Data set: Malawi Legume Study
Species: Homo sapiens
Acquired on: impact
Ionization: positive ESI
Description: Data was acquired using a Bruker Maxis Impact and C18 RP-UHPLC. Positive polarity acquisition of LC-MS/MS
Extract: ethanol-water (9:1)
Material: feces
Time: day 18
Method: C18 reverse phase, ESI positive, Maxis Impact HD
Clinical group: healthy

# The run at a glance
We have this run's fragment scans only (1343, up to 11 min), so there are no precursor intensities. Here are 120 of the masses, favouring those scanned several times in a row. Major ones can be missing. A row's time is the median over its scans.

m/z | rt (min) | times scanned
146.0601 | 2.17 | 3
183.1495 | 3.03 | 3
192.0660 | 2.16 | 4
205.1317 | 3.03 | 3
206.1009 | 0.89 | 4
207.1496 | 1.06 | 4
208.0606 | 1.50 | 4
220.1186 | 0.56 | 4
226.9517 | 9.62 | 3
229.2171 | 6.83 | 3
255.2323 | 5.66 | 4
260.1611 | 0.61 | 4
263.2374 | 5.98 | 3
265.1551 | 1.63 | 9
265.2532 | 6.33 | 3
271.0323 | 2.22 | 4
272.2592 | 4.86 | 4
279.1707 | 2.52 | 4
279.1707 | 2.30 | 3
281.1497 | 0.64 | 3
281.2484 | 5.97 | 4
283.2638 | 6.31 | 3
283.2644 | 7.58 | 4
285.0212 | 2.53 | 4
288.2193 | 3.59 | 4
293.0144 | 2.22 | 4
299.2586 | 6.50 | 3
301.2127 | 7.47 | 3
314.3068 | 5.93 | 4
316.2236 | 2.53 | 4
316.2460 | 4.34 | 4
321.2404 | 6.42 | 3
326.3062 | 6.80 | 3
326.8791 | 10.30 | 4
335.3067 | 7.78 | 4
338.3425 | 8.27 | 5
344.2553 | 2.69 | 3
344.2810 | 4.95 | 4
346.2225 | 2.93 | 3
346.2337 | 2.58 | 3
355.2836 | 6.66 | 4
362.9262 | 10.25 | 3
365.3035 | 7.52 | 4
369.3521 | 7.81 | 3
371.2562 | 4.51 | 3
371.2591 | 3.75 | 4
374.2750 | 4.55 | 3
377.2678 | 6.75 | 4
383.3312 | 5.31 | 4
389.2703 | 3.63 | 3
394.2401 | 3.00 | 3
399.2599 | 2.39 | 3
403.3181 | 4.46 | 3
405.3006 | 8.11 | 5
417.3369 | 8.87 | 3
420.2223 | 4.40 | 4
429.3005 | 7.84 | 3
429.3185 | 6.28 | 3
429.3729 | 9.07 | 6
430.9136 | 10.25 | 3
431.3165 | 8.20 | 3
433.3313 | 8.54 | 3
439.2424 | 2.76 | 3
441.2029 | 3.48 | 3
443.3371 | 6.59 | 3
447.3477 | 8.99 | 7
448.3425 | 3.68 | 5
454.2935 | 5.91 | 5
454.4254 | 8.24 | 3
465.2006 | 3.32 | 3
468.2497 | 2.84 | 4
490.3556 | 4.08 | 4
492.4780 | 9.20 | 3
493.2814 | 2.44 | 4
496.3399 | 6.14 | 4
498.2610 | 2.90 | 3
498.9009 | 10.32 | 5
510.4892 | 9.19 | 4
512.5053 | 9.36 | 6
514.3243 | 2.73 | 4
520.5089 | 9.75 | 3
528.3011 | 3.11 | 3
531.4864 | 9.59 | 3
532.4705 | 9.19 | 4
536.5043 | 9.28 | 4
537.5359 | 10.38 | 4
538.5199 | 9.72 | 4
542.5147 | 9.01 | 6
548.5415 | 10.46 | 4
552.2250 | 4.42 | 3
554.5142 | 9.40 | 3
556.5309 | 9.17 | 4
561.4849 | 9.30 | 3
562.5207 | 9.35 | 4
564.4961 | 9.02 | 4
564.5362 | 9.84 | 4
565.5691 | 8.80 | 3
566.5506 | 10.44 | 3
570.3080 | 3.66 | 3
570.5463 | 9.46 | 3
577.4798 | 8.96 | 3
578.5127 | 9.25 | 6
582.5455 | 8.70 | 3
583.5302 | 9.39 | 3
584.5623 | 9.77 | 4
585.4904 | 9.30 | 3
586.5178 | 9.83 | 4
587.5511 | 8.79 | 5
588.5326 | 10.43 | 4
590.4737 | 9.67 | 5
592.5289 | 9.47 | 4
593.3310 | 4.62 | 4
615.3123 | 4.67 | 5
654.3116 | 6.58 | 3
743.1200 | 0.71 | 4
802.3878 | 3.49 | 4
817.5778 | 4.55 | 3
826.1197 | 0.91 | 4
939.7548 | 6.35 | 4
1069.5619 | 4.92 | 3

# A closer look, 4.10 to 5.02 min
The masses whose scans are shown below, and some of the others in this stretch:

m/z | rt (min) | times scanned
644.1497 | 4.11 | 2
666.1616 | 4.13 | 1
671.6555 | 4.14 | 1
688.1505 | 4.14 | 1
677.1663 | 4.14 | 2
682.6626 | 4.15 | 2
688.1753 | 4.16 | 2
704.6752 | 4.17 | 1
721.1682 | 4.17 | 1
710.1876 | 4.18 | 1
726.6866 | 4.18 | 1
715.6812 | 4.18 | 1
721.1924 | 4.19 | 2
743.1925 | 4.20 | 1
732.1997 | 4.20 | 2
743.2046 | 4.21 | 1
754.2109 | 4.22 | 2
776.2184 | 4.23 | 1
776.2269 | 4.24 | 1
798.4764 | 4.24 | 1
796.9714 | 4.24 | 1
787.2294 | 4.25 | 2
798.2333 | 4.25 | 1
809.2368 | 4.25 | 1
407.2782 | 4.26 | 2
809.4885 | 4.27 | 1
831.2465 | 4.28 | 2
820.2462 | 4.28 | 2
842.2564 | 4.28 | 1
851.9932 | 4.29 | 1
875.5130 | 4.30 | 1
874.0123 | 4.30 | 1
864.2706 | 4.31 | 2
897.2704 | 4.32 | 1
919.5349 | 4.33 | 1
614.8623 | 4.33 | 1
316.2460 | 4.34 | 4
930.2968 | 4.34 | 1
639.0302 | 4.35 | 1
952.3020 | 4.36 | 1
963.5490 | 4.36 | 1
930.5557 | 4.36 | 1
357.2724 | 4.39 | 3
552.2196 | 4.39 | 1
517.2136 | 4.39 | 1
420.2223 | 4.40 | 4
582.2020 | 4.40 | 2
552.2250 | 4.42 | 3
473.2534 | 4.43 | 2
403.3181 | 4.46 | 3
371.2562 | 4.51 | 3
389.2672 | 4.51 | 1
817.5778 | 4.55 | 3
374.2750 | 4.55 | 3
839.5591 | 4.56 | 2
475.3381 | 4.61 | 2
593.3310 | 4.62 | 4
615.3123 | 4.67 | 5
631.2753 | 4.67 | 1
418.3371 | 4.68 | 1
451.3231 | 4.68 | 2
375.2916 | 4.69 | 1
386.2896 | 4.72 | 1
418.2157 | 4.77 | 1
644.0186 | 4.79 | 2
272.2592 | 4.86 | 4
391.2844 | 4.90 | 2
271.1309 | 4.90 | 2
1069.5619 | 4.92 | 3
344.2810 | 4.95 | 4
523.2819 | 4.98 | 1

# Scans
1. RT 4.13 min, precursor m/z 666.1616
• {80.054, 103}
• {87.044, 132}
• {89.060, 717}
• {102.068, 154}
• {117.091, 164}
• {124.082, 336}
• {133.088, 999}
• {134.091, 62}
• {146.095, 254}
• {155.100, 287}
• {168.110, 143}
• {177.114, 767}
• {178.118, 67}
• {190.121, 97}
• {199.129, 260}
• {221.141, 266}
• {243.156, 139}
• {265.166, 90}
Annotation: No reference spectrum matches. No formula scored well. Fragments with one fitting formula: 89.060 C4H9O2+, 87.044 C4H7O2+. Often a marker: 89.060 (polyethylene glycol unit); isomers are possible.

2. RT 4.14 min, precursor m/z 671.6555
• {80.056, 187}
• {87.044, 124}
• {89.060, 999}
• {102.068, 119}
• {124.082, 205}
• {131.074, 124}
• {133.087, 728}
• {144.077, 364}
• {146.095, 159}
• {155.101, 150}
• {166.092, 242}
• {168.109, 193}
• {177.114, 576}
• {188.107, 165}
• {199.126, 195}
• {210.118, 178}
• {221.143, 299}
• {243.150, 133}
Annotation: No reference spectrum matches. No formula scored well. Fragments with one fitting formula: 89.060 C4H9O2+, 87.044 C4H7O2+. Often a marker: 89.060 (polyethylene glycol unit); isomers are possible.

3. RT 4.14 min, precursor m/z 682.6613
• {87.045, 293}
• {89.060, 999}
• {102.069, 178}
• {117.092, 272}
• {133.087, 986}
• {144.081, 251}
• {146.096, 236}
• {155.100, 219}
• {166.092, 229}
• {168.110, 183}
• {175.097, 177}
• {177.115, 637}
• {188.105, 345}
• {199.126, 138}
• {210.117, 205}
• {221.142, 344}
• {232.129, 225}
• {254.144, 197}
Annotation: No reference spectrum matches. No formula scored well. Fragments with one fitting formula: 146.096 C10H12N+, 144.081 C10H10N+, 117.092 C6H13O2+, 89.060 C4H9O2+, 87.045 C4H7O2+. Often a marker: 89.060 (polyethylene glycol unit); isomers are possible.

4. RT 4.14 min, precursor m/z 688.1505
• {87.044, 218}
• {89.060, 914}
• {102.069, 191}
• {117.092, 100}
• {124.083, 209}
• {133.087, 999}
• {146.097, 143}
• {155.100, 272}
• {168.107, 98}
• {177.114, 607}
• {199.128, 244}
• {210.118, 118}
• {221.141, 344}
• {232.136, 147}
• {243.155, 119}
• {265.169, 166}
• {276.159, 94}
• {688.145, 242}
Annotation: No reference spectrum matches. No formula scored well. Fragments with one fitting formula: 146.097 C10H12N+, 133.087 C6H13O3+, 89.060 C4H9O2+, 87.044 C4H7O2+. Often a marker: 133.087 (polyethylene glycol unit), 89.060 (polyethylene glycol unit); isomers are possible.

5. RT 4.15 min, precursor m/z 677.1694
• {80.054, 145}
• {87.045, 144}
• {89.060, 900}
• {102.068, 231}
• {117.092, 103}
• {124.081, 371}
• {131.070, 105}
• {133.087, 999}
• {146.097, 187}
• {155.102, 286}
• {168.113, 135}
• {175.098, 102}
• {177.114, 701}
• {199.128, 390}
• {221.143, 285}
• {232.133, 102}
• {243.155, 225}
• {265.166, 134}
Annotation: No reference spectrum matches. No formula scored well. Fragments with one fitting formula: 146.097 C10H12N+, 133.087 C6H13O3+, 89.060 C4H9O2+, 87.045 C4H7O2+. Often a marker: 133.087 (polyethylene glycol unit), 89.060 (polyethylene glycol unit); isomers are possible.

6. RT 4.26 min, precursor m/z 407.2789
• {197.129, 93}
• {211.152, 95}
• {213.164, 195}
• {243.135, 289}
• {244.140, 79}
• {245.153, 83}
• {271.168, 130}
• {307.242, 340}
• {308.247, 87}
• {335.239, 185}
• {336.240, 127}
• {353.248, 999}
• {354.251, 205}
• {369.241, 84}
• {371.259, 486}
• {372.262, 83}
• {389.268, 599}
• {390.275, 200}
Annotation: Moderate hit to 3-alpha-7-beta-12-keto, CC(CCC(=O)O)C1CCC2C3C(O)CC4CC(O)CCC4(C)C3CC(=O)C12C; C24H38O5 as [M+H]+. The formula is firmer than the structure. Compound class: Lipids and lipid-like molecules > Steroids and steroid derivatives.
Peaks: 389.268 = C24H37O4+ loss of H2O; 371.259 = C24H35O3+ loss of 2 H2O; 353.248 = C24H33O2+ loss of 3 H2O; 335.239 = C24H31O+; 307.242 = C23H31+; 245.153 = C16H21O2+ loss of C8H18O3; 213.164 = C16H21+ loss of C8H18O5

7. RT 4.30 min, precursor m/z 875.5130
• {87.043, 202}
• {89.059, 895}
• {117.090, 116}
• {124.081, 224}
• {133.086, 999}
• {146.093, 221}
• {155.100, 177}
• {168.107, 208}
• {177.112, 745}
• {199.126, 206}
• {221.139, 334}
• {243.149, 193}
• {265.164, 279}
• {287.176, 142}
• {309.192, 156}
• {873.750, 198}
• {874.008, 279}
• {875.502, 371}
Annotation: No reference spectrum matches. No formula scored well. Fragments with one fitting formula: 89.059 C4H9O2+, 87.043 C4H7O2+. Often a marker: 89.059 (polyethylene glycol unit); isomers are possible.

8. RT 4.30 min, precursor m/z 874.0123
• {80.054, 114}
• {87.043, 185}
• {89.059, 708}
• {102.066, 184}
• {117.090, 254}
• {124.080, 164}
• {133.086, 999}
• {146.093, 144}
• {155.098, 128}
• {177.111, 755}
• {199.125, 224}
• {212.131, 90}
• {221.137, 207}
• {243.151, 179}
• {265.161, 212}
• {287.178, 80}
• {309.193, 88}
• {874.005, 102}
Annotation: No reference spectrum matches. No formula scored well. Fragments with one fitting formula: 89.059 C4H9O2+. Often a marker: 89.059 (polyethylene glycol unit); isomers are possible.

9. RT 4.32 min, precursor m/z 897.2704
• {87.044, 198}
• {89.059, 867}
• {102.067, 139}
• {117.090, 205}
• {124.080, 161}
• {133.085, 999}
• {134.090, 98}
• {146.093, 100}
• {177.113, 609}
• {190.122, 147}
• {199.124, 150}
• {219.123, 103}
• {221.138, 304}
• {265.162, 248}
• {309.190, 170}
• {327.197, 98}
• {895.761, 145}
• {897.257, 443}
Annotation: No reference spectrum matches. No formula scored well. Fragments with one fitting formula: 89.059 C4H9O2+, 87.044 C4H7O2+. Often a marker: 89.059 (polyethylene glycol unit); isomers are possible.

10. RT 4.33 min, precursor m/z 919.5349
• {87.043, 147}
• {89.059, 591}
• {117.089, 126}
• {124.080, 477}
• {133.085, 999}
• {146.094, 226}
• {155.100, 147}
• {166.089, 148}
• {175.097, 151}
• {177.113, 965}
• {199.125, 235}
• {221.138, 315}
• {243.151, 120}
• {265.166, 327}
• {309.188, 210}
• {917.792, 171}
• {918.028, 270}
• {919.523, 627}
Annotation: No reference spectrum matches. No formula scored well. Fragments with one fitting formula: 89.059 C4H9O2+, 87.043 C4H7O2+. Often a marker: 89.059 (polyethylene glycol unit); isomers are possible.

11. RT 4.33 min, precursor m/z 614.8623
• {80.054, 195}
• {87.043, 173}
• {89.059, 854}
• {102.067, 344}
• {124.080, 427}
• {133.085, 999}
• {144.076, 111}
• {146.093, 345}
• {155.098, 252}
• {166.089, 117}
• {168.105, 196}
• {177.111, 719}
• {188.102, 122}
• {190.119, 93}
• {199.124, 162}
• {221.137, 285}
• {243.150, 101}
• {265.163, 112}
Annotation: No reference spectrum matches. No formula scored well. Fragments with one fitting formula: 89.059 C4H9O2+, 87.043 C4H7O2+. Often a marker: 89.059 (polyethylene glycol unit); isomers are possible.

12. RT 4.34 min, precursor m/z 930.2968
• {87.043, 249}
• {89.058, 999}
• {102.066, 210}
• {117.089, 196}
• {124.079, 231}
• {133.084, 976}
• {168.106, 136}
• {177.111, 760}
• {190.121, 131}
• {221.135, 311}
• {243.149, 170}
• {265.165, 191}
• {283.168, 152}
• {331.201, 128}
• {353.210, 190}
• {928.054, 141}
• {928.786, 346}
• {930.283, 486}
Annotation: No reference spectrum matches. No formula scored well. Fragments with one fitting formula: 102.066 C3H8N3O+, 87.043 C4H7O2+.

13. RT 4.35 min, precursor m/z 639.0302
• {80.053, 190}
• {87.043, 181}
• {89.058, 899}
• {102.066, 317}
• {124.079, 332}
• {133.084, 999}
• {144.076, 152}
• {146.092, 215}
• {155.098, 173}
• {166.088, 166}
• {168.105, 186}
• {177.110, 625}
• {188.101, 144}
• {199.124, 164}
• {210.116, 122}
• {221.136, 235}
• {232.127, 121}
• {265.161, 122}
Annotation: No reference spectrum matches. No formula scored well. Fragments with one fitting formula: 144.076 C5H10N3O2+, 87.043 C4H7O2+.

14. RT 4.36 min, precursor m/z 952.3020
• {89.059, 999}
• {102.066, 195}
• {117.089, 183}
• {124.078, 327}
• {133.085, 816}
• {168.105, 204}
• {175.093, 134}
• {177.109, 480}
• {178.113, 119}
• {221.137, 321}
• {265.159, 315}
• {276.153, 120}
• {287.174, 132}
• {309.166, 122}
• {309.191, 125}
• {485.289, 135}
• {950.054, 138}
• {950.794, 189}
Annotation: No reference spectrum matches. No formula scored well. Fragments with one fitting formula: 102.066 C3H8N3O+, 89.059 C4H9O2+. Often a marker: 89.059 (polyethylene glycol unit); isomers are possible.

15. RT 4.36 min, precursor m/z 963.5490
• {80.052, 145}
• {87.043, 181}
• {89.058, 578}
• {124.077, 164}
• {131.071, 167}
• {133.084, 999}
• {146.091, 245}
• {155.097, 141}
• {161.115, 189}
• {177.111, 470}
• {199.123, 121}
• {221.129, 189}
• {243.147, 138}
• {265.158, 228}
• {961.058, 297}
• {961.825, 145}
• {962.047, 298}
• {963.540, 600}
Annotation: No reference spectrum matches. No formula scored well. Fragments with one fitting formula: 131.071 C6H11O3+, 124.077 C7H10NO+, 87.043 C4H7O2+.

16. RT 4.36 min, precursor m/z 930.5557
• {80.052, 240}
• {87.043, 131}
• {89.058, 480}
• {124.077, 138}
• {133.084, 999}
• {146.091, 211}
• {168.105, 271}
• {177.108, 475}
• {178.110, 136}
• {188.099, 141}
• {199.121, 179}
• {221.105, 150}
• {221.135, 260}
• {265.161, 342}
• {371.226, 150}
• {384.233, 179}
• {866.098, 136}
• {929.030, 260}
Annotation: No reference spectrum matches. No formula scored well. Fragments with one fitting formula: 146.091 C5H12N3O2+, 87.043 C4H7O2+.

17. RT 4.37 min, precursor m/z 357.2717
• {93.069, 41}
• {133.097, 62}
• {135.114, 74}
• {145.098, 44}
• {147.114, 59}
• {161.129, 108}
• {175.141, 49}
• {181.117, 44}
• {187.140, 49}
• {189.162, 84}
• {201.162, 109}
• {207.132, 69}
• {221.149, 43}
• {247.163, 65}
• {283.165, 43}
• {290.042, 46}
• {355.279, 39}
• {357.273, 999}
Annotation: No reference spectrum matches. No formula scored well. Fragments with one fitting formula: 133.097 C5H13N2O2+, 93.069 C7H9+.

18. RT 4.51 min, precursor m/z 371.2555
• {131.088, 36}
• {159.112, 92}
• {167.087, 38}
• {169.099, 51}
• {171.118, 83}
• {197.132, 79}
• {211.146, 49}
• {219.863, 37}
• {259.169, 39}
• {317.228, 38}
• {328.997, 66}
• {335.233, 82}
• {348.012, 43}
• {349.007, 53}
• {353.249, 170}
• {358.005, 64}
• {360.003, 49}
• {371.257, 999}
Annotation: Best ion formula, uncertain: C22H36NaO3+. This scan alone may not settle the call.

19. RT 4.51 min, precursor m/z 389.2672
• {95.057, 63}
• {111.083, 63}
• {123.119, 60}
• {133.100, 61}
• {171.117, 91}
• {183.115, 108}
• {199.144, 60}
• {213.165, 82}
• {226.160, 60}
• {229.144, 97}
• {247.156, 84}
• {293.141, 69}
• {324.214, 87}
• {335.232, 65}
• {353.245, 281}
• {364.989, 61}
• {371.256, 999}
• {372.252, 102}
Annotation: Composition C24H37O4+; not identified further. This scan alone may not settle the call.
Peaks: 371.256 = C24H35O3+ loss of H2O; 229.144 = C12H21O4+ loss of C12H16; 213.165 = C16H21+ loss of C8H16O4; 171.117 = C13H15+
Structure candidates for C24H36O4 [M+H]+, most likely first: 3,12-Diketocholanic acid, CC(CCC(=O)O)C1CCC2C3CCC4CC(=O)CCC4(C)C3CC(=O)C12C: 19%; 3beta-Hydroxy-11-oxo-5beta-chol-8-en-24-oic Acid, CC(CCC(=O)O)C1CCC2C3=C(C(=O)CC21C)C1(C)CCC(O)CC1CC3: 6%; 3alpha-Hydroxy-15-oxo-5beta-chol-8-en-24-oic Acid, CC(CCC(=O)O)C1CC(=O)C2C3=C(CCC21C)C1(C)CCC(O)CC1CC3: 3%; 3,11-Dioxo-5beta-cholan-24-oic Acid, CC(CCC(=O)O)C1CCC2C3CCC4CC(=O)CCC4(C)C3C(=O)CC12C: 3%; 3beta-Hydroxy-7-oxochol-5-en-24-oic Acid, CC(CCC(=O)O)C1CCC2C3C(=O)C=C4CC(O)CCC4(C)C3CCC12C: 3%; none of these: 66%

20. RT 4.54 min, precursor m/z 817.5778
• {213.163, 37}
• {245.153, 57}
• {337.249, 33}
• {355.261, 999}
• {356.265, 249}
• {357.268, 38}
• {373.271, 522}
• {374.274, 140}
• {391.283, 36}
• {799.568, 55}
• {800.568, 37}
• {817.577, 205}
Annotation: Best ion formula, uncertain: C48H81O10+.
Peaks: 817.577 = precursor; 799.568 = C48H79O9+ loss of H2O; 373.271 = C24H37O3+; 355.261 = C24H35O2+; 245.153 = C16H21O2+

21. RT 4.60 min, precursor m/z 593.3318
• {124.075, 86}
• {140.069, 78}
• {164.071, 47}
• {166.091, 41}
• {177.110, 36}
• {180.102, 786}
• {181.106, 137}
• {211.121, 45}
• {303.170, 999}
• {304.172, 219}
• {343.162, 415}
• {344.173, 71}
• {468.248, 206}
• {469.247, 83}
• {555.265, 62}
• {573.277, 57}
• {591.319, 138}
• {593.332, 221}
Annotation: Likely formula C33H44N4O6 ([M+H]+, ion C33H45N4O6+). Likely class: Tetrapyrroles and derivatives.
Peaks: 593.332 = precursor; 468.248 = C26H34N3O5+ loss of C7H11NO; 343.162 = C14H23N4O6+; 303.170 = C17H23N2O3+; 180.102 = C10H14NO2+; 164.071 = C9H10NO2+; 124.075 = C7H10NO+
Structure candidates for C33H44N4O6 [M+H]+, most likely first: Urobilinogen, CCC1=C(C)C(Cc2[nH]c(Cc3[nH]c(CC4NC(=O)C(C)=C4CC)c(C)c3CCC(=O)O)c(CCC(=O)O)c2C)NC1=O: 47%; CCC1=C(C)C(Cc2[nH]c(Cc3[nH]c(CC4NC(=O)C(CC)=C4C)c(C)c3CCC(=O)O)c(CCC(=O)O)c2C)NC1=O: 14%; none of these: 39%

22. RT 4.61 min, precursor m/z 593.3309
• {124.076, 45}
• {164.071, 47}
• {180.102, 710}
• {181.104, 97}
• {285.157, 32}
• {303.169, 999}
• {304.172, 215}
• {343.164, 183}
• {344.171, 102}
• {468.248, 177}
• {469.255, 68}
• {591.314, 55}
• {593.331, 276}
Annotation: Likely formula C33H44N4O6 ([M+H]+, ion C33H45N4O6+). Likely class: Tetrapyrroles and derivatives.
Peaks: 593.331 = precursor; 468.248 = C26H34N3O5+ loss of C7H11NO; 343.164 = C19H23N2O4+; 303.169 = C17H23N2O3+; 180.102 = C10H14NO2+; 164.071 = C9H10NO2+; 124.076 = C7H10NO+
Structure candidates for C33H44N4O6 [M+H]+, most likely first: Urobilinogen, CCC1=C(C)C(Cc2[nH]c(Cc3[nH]c(CC4NC(=O)C(C)=C4CC)c(C)c3CCC(=O)O)c(CCC(=O)O)c2C)NC1=O: 47%; CCC1=C(C)C(Cc2[nH]c(Cc3[nH]c(CC4NC(=O)C(CC)=C4C)c(C)c3CCC(=O)O)c(CCC(=O)O)c2C)NC1=O: 14%; none of these: 39%

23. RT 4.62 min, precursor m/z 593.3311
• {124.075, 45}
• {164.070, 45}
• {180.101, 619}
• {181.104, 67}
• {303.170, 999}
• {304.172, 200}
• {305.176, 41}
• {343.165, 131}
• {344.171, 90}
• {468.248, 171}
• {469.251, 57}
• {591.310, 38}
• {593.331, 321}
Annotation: Likely formula C33H44N4O6 ([M+H]+, ion C33H45N4O6+). Likely class: Tetrapyrroles and derivatives.
Peaks: 593.331 = precursor; 468.248 = C26H34N3O5+ loss of C7H11NO; 343.165 = C19H23N2O4+; 303.170 = C17H23N2O3+; 180.101 = C10H14NO2+; 164.070 = C9H10NO2+; 124.075 = C7H10NO+
Structure candidates for C33H44N4O6 [M+H]+, most likely first: Urobilinogen, CCC1=C(C)C(Cc2[nH]c(Cc3[nH]c(CC4NC(=O)C(C)=C4CC)c(C)c3CCC(=O)O)c(CCC(=O)O)c2C)NC1=O: 47%; CCC1=C(C)C(Cc2[nH]c(Cc3[nH]c(CC4NC(=O)C(CC)=C4C)c(C)c3CCC(=O)O)c(CCC(=O)O)c2C)NC1=O: 14%; none of these: 39%

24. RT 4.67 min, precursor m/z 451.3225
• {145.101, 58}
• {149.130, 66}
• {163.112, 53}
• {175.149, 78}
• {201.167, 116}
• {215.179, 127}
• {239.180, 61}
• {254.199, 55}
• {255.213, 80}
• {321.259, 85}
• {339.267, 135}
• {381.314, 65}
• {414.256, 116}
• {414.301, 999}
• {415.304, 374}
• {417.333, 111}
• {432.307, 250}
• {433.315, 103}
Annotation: Best ion formula, uncertain: C26H44NO5+. The selected precursor is its M+1 isotope peak.

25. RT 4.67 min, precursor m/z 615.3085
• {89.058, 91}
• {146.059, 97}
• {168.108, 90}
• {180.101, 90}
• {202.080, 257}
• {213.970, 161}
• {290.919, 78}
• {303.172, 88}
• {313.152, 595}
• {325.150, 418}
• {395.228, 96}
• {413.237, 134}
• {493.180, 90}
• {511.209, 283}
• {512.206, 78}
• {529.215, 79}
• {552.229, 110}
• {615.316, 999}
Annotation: Appears at about the same time as scan 21, and the two masses fit one molecule, C33H44N4O6, as [M+H]+ there and [M+Na]+ here. From this scan alone: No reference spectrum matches. No formula scored well.

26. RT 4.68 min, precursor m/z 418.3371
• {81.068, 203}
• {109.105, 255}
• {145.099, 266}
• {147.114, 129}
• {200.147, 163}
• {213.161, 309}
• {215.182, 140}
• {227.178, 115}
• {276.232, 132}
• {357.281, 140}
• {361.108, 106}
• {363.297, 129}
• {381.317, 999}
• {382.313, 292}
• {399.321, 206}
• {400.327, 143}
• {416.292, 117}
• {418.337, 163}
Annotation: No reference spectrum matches. No formula scored well. Neutral losses: H2O to 400.327.

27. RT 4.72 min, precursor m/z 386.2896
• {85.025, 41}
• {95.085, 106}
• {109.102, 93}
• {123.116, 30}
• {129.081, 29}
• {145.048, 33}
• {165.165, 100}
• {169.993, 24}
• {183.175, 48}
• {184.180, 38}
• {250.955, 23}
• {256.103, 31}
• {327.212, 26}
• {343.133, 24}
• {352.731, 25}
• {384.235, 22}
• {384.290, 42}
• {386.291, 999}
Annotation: Best ion formula, uncertain: C21H40NO5+.

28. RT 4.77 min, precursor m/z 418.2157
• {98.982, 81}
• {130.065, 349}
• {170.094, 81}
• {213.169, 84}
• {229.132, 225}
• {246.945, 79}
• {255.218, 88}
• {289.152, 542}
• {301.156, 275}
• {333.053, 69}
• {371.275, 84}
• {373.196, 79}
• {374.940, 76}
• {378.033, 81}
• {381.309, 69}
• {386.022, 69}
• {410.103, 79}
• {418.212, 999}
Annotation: Best ion formula, uncertain: C25H28N3O3+. This scan alone may not settle the call.

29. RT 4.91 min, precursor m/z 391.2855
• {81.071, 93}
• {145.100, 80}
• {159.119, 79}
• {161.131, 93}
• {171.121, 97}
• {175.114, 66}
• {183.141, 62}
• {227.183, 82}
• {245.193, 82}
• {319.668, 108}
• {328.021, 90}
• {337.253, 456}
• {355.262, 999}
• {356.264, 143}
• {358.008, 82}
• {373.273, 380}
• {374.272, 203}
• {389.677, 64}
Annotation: Composition C24H39O4+; not identified further. Likely class: Steroids and steroid derivatives.
Peaks: 373.273 = C24H37O3+ loss of H2O; 355.262 = C24H35O2+ loss of 2 H2O; 337.253 = C24H33O+ loss of 3 H2O; 161.131 = C12H17+

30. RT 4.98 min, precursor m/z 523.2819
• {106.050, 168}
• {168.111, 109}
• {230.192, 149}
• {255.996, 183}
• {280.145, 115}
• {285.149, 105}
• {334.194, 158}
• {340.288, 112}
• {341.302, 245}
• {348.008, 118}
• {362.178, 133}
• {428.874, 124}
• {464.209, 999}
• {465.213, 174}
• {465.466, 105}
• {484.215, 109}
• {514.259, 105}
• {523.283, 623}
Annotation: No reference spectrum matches. No formula scored well. Neutral losses: C3H9N to 464.209. Fragments with one fitting formula: 106.050 C3H8NO3+.

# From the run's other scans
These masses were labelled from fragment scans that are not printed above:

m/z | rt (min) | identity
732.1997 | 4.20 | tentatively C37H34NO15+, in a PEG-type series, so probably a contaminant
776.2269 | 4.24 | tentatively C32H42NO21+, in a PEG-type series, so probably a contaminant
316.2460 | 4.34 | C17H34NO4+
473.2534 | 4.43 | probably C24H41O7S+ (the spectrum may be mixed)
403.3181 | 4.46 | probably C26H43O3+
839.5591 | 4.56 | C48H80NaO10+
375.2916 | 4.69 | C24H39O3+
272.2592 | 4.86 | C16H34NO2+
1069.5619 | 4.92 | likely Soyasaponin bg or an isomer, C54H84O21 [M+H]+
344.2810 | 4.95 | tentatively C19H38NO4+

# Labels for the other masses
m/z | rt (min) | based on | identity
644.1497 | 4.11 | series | likely an ethoxylated polymer, in a series 44.026 Da apart in neutral mass
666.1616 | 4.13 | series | likely an ethoxylated polymer, in a series 44.026 Da apart in neutral mass
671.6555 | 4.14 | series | likely an ethoxylated polymer, in a series 44.026 Da apart in neutral mass
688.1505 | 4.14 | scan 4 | not assigned
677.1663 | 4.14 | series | likely an ethoxylated polymer, in a series 44.026 Da apart in neutral mass
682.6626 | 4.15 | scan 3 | not assigned
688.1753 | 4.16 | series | likely an ethoxylated polymer, in a series 44.026 Da apart in neutral mass
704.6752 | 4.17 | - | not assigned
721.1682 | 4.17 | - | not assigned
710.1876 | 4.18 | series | likely an ethoxylated polymer, in a series 44.026 Da apart in neutral mass
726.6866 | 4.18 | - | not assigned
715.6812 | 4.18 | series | likely an ethoxylated polymer, in a series 44.026 Da apart in neutral mass
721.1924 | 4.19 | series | likely an ethoxylated polymer, in a series 44.026 Da apart in neutral mass
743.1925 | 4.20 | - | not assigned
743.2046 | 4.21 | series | likely an ethoxylated polymer, in a series 44.026 Da apart in neutral mass
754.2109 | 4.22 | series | likely an ethoxylated polymer, in a series 44.026 Da apart in neutral mass
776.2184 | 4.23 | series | likely an ethoxylated polymer, in a series 44.026 Da apart in neutral mass
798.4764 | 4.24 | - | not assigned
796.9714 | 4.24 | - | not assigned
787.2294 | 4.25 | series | likely an ethoxylated polymer, in a series 44.026 Da apart in neutral mass
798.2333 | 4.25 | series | likely an ethoxylated polymer, in a series 44.026 Da apart in neutral mass
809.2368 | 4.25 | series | likely an ethoxylated polymer, in a series 44.026 Da apart in neutral mass
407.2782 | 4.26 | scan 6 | tentatively 3-alpha-7-beta-12-keto or an isomer, C24H38O5 [M+H]+
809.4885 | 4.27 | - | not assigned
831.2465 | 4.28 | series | likely an ethoxylated polymer, in a series 44.026 Da apart in neutral mass
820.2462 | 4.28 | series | likely an ethoxylated polymer, in a series 44.026 Da apart in neutral mass
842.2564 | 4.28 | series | likely an ethoxylated polymer, in a series 44.026 Da apart in neutral mass
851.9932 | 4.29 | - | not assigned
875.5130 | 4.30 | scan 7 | not assigned
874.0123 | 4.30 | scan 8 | not assigned
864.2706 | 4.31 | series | likely an ethoxylated polymer, in a series 44.026 Da apart in neutral mass
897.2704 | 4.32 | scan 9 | not assigned
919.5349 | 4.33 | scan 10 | not assigned
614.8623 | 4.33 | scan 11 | not assigned
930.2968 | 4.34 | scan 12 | not assigned
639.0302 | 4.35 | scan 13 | not assigned
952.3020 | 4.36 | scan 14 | not assigned
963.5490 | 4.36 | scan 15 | not assigned
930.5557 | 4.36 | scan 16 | not assigned
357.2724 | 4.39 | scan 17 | not assigned
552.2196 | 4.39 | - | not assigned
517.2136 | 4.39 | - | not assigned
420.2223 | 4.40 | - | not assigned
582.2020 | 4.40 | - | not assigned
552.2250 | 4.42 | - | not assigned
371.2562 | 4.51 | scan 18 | tentatively C22H36NaO3+
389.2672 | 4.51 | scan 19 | probably C24H37O4+
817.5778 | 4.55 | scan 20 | tentatively C48H81O10+
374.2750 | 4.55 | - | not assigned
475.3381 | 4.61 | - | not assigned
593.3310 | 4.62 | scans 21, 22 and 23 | probably C33H44N4O6 [M+H]+
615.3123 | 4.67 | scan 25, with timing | probably [M+Na]+ of the molecule that gives 593.3310 (C33H44N4O6)
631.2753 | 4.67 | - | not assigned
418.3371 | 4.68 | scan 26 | not assigned
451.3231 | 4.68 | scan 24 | perhaps an isotope peak of C26H44NO5+
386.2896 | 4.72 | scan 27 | tentatively C21H40NO5+
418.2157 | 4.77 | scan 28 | tentatively C25H28N3O3+
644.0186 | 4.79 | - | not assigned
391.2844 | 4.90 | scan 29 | C24H39O4+
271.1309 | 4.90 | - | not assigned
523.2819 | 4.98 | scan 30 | not assigned

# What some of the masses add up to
- At 4.62 min, 2 masses probably come from one molecule, C33H44N4O6: 593.3310 [M+H]+ and 615.3123 [M+Na]+.